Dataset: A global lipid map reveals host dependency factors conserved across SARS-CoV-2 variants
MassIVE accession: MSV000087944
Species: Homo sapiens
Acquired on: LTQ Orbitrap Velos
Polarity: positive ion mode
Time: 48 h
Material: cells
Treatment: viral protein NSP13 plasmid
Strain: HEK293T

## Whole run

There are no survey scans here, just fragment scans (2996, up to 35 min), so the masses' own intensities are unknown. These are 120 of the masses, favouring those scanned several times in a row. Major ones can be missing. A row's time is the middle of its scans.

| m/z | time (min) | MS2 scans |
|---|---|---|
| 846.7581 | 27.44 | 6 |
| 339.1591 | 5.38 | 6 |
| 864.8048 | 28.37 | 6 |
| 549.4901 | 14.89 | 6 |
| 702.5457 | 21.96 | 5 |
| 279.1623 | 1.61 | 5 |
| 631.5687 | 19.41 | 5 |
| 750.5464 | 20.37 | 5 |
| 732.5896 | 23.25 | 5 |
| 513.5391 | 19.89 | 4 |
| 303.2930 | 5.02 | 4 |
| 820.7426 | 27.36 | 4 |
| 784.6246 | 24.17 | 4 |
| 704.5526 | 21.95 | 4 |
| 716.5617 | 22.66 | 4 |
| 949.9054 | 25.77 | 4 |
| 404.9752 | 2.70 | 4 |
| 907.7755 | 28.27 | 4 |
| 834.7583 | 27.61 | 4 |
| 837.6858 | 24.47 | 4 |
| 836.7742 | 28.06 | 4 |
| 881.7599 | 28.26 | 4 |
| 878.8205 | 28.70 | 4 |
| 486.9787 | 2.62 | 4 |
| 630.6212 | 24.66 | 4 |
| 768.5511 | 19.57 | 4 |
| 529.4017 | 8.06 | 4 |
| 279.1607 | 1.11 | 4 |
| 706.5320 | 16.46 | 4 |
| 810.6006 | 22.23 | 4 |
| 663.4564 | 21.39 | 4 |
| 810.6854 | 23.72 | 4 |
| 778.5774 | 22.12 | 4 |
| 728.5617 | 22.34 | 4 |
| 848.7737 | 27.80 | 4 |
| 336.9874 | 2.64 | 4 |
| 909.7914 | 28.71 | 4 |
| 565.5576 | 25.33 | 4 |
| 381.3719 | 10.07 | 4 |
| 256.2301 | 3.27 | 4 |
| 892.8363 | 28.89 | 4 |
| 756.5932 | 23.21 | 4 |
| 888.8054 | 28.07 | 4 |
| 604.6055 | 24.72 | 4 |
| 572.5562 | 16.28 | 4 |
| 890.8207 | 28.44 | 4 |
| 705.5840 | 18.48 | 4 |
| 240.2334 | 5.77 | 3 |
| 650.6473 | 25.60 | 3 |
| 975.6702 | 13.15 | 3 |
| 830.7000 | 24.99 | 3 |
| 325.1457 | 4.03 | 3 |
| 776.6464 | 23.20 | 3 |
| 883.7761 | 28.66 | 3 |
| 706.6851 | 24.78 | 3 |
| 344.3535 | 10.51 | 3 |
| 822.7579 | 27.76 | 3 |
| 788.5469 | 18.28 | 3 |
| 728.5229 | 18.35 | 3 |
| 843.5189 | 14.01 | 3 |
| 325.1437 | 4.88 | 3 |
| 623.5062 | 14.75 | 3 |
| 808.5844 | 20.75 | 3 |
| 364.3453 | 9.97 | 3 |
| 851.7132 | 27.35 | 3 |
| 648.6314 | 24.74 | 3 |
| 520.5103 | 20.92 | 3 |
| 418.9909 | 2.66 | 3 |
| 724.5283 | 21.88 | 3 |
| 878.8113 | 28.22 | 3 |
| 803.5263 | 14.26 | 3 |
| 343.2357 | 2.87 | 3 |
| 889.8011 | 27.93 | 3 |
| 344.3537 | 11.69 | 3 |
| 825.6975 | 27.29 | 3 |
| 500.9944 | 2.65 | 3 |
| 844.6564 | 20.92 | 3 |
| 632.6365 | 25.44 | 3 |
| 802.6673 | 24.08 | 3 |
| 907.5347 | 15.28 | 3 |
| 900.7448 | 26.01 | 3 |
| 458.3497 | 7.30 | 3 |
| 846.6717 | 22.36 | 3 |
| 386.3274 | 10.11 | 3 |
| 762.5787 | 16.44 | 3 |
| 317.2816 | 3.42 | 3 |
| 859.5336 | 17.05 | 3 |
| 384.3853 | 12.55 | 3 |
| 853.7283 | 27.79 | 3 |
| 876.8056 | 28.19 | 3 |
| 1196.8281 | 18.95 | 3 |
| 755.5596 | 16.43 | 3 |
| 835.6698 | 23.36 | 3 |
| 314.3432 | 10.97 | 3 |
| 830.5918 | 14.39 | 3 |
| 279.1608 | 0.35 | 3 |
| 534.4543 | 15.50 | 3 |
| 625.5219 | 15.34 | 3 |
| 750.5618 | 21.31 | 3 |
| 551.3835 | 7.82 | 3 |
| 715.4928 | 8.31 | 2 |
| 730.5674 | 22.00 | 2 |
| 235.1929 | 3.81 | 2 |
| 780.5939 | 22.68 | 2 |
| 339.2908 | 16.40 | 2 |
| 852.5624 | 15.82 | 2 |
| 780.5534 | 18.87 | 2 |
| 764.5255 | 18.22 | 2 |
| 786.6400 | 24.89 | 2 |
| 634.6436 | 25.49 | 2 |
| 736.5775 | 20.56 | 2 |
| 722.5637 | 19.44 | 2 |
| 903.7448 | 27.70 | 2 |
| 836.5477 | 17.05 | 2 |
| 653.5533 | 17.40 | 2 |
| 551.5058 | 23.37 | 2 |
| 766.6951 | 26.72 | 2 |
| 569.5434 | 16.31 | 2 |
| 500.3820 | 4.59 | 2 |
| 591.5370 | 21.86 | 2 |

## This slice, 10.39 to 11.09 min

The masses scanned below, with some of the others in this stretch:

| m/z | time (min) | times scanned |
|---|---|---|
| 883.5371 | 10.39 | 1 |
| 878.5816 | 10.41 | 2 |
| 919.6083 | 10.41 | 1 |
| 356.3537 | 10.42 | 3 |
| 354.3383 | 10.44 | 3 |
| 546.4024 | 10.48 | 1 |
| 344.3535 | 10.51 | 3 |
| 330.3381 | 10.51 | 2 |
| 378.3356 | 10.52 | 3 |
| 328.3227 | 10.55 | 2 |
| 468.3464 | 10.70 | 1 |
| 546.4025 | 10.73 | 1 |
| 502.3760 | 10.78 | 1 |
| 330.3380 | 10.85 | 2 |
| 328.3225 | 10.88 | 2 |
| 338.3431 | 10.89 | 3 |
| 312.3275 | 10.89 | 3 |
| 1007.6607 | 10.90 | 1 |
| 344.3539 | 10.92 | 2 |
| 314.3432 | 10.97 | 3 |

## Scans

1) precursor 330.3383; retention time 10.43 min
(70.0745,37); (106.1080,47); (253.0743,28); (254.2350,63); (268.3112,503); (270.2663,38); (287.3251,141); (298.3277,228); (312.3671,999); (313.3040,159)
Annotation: Ion formula probably C20H44NO2+. Some main peaks are unassigned, so the spectrum may be mixed.

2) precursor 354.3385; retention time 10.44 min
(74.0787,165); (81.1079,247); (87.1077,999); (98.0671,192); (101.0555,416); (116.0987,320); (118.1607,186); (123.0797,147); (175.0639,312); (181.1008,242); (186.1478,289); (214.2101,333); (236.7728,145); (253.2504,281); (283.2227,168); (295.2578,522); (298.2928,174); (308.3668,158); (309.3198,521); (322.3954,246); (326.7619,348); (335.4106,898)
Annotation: Ion formula probably C22H44NO2+. A better scan would help confirm this. Some main peaks are unassigned, so the spectrum may be mixed.

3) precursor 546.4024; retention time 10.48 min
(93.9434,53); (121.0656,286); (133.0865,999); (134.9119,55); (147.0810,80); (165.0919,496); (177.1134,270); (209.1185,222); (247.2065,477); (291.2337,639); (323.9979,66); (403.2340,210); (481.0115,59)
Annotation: [M+NH4]+ of C29H52O8; a weak lead is CCCCCCCCCc1ccc(OCCOCCOCCOCCOCCOCCOCCO)cc1 or something close to it. Confidence 0.51.
Chance of each structure for C29H52O8 [M+NH4]+: 0.21 CCCCCCCCCc1ccc(OCCOCCOCCOCCOCCOCCOCCO)cc1; 0.17 CCCCCCC(C)(C)c1ccc(OCCOCCOCCOCCOCCOCCOCCO)cc1; 0.62 none of these
Fragment ions: m/z 403.2340 C20H35O8+ (loss of C9H21N); m/z 291.2337 C19H31O2+; m/z 247.2065 C17H27O+; m/z 209.1185 C12H17O3+; m/z 165.0919 C10H13O2+; m/z 147.0810 C10H11O+; m/z 121.0656 C8H9O+

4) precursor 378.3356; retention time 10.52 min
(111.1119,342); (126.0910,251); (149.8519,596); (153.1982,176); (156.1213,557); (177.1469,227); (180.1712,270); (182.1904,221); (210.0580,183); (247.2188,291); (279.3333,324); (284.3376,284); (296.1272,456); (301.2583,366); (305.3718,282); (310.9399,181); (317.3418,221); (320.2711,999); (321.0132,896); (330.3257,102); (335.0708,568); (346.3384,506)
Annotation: Composition C22H45NNaO2+; not identified further. This ion alone may not settle the call. Some main peaks are unassigned, so the spectrum may be mixed.

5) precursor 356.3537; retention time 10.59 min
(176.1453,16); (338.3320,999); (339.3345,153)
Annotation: Composition C22H46NO2+; not identified further. Some main peaks are unassigned, so the spectrum may be mixed.

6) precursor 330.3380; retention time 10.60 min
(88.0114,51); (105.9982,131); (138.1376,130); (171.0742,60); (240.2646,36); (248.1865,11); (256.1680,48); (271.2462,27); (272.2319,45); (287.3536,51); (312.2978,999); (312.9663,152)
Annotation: Ion formula probably C20H44NO2+. Some main peaks are unassigned, so the spectrum may be mixed.

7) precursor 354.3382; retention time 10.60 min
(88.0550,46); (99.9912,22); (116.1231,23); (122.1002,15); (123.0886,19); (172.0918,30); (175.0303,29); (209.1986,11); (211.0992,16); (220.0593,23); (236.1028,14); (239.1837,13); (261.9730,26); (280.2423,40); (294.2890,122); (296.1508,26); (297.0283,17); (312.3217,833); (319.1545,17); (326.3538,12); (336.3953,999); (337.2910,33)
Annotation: Ion formula probably C22H44NO2+. A better scan would help confirm this. Some main peaks are unassigned, so the spectrum may be mixed.

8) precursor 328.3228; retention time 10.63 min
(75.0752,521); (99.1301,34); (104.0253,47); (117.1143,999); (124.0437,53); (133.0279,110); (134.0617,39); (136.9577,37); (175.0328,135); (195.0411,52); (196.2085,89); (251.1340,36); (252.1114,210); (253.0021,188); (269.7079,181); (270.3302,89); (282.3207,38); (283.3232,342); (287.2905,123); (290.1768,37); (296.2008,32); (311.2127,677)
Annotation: Composition C20H42NO2+; not identified further. A better scan would help confirm this. Some main peaks are unassigned, so the spectrum may be mixed.

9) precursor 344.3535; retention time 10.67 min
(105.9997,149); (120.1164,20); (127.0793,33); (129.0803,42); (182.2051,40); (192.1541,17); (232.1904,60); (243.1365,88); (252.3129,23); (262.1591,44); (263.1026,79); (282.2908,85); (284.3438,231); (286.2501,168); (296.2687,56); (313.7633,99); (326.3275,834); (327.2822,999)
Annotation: Ion formula probably C21H46NO2+. Some main peaks are unassigned, so the spectrum may be mixed.

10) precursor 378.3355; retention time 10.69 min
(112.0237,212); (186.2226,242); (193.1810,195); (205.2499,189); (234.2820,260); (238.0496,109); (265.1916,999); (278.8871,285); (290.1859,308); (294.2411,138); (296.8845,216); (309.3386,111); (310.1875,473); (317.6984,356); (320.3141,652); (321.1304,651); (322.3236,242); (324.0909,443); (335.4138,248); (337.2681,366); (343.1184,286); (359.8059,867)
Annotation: Ion formula probably C22H45NNaO2+. This ion alone may not settle the call. Some main peaks are unassigned, so the spectrum may be mixed.

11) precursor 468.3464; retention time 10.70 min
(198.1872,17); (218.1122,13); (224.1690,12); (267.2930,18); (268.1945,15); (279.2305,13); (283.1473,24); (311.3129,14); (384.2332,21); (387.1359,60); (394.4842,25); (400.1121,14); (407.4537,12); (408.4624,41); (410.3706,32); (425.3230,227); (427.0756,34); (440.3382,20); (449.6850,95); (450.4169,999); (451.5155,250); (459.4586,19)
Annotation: Ion formula probably C23H51NO6P+. A better scan would help confirm this. Some main peaks are unassigned, so the spectrum may be mixed.

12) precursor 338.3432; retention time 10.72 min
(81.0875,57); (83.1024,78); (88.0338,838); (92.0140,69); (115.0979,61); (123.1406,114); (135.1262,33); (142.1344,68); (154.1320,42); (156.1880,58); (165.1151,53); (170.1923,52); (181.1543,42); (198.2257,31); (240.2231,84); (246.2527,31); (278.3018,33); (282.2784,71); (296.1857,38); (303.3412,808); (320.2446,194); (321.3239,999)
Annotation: Ion formula probably C22H44NO+. A better scan would help confirm this. Some main peaks are unassigned, so the spectrum may be mixed.

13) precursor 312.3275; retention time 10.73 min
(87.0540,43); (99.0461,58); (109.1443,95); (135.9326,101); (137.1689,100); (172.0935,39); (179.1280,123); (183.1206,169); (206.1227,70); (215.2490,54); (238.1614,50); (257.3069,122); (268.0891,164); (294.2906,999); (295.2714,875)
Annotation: Composition C20H42NO+; not identified further. A better scan would help confirm this. Some main peaks are unassigned, so the spectrum may be mixed.

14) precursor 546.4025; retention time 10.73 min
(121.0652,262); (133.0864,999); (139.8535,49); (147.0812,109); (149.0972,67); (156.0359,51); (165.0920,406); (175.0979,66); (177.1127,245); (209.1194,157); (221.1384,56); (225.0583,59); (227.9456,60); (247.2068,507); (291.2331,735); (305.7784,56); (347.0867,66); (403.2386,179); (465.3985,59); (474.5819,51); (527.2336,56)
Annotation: [M+NH4]+ of C29H52O8; a weak lead is CCCCCCCCCc1ccc(OCCOCCOCCOCCOCCOCCOCCO)cc1 or something close to it. Confidence 0.51.
Chance of each structure for C29H52O8 [M+NH4]+: 0.21 CCCCCCCCCc1ccc(OCCOCCOCCOCCOCCOCCOCCO)cc1; 0.17 CCCCCCC(C)(C)c1ccc(OCCOCCOCCOCCOCCOCCOCCO)cc1; 0.62 none of these
Fragment ions: m/z 291.2331 C19H31O2+; m/z 247.2068 C17H27O+; m/z 175.0979 C8H15O4+; m/z 165.0920 C10H13O2+; m/z 149.0972 C10H13O+; m/z 147.0812 C10H11O+; m/z 121.0652 C8H9O+

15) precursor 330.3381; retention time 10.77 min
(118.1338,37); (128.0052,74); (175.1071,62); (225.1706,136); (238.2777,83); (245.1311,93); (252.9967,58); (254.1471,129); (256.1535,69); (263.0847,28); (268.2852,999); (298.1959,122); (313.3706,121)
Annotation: Ion formula probably C20H44NO2+. Some main peaks are unassigned, so the spectrum may be mixed.

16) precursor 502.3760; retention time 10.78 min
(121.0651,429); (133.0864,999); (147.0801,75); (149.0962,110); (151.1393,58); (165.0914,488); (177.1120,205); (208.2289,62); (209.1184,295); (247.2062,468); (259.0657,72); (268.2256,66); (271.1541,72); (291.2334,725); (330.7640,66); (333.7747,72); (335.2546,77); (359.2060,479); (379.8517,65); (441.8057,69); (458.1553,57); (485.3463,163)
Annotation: Small ions: 133.0864 C6H13O3+, 121.0651 C8H9O+. Often a marker: 133.0864 (polyethylene glycol unit); isomers are possible.

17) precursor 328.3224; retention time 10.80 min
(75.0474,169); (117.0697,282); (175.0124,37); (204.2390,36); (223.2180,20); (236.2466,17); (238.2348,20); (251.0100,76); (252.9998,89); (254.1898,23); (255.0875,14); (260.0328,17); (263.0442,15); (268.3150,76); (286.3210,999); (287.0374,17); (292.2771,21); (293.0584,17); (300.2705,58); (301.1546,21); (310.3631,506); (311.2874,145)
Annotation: Ion formula probably C20H42NO2+.

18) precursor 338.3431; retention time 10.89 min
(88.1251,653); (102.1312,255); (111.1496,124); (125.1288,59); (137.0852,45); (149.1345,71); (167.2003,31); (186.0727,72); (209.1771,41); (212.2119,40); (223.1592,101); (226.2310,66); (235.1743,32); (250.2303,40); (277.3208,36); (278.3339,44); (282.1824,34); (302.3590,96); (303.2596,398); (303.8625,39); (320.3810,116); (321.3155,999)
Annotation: Ion formula probably C22H44NO+. Some main peaks are unassigned, so the spectrum may be mixed.

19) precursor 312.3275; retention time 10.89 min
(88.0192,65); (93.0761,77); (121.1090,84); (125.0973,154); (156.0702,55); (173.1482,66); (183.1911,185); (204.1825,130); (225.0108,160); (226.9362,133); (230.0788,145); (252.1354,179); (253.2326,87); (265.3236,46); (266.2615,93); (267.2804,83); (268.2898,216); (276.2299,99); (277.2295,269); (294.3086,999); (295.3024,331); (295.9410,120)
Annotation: Ion formula probably C20H42NO+. Some main peaks are unassigned, so the spectrum may be mixed.

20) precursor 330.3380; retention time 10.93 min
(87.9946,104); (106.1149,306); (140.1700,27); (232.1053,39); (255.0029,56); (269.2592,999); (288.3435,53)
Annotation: Ion formula probably C20H44NO2+. Some main peaks are unassigned, so the spectrum may be mixed.

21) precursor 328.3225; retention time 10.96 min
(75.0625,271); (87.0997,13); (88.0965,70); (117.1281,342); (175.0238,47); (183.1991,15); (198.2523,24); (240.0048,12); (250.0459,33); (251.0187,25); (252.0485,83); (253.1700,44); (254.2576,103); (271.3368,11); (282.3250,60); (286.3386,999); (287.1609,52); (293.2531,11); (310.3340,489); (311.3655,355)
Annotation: Composition C20H42NO2+; not identified further. Some main peaks are unassigned, so the spectrum may be mixed.

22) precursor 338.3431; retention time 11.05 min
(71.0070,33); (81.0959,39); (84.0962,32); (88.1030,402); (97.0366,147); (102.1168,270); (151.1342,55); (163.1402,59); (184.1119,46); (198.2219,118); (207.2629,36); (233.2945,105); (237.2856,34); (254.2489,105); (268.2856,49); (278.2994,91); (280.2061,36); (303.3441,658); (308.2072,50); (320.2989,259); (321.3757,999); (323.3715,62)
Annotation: Ion formula probably C22H44NO+. A better scan would help confirm this. Some main peaks are unassigned, so the spectrum may be mixed.

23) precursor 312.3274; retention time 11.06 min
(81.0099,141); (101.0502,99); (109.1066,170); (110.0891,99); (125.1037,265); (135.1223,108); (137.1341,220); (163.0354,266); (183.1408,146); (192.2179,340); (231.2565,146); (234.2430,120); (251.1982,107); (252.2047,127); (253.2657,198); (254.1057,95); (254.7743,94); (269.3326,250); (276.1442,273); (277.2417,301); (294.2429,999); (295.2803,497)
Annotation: Ion formula probably C20H42NO+. A better scan would help confirm this. Some main peaks are unassigned, so the spectrum may be mixed.

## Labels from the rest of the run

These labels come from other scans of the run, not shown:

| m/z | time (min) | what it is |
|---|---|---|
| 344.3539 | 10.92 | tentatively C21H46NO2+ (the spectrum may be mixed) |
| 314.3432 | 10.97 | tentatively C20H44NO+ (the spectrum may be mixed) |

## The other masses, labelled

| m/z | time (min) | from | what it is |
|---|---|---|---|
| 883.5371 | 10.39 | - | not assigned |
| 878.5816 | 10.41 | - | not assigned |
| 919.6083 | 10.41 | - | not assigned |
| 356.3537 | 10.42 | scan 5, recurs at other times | probably C22H46NO2+ (the spectrum may be mixed) (perhaps background, or a peak's tail) |
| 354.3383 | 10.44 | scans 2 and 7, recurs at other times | tentatively C22H44NO2+ (the spectrum may be mixed) (perhaps background, or a peak's tail) |
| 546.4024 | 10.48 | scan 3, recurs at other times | tentatively CCCCCCCCCc1ccc(OCCOCCOCCOCCOCCOCCOCCO)cc1 or an isomer, C29H52O8 [M+NH4]+, usually a lab contaminant (perhaps background, or a peak's tail) |
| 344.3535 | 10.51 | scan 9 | tentatively C21H46NO2+ (the spectrum may be mixed) |
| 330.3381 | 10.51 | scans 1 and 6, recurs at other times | tentatively C20H44NO2+ (the spectrum may be mixed) (perhaps background, or a peak's tail) |
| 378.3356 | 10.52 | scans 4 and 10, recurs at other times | probably C22H45NNaO2+ (the spectrum may be mixed) (perhaps background, or a peak's tail) |
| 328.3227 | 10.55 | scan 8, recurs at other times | probably C20H42NO2+ (the spectrum may be mixed) (perhaps background, or a peak's tail) |
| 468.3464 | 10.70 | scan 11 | tentatively C23H51NO6P+ (the spectrum may be mixed) |
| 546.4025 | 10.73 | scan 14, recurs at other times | tentatively CCCCCCCCCc1ccc(OCCOCCOCCOCCOCCOCCOCCO)cc1 or an isomer, C29H52O8 [M+NH4]+, usually a lab contaminant (perhaps background, or a peak's tail) |
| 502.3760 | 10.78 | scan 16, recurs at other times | not assigned (perhaps background, or a peak's tail) |
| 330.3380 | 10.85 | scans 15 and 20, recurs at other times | tentatively C20H44NO2+ (the spectrum may be mixed) (perhaps background, or a peak's tail) |
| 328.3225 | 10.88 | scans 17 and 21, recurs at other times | tentatively C20H42NO2+ (perhaps background, or a peak's tail) |
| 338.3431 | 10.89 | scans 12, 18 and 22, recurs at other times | tentatively C22H44NO+ (the spectrum may be mixed) (perhaps background, or a peak's tail) |
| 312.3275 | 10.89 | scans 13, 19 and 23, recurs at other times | probably C20H42NO+ (the spectrum may be mixed) (perhaps background, or a peak's tail) |
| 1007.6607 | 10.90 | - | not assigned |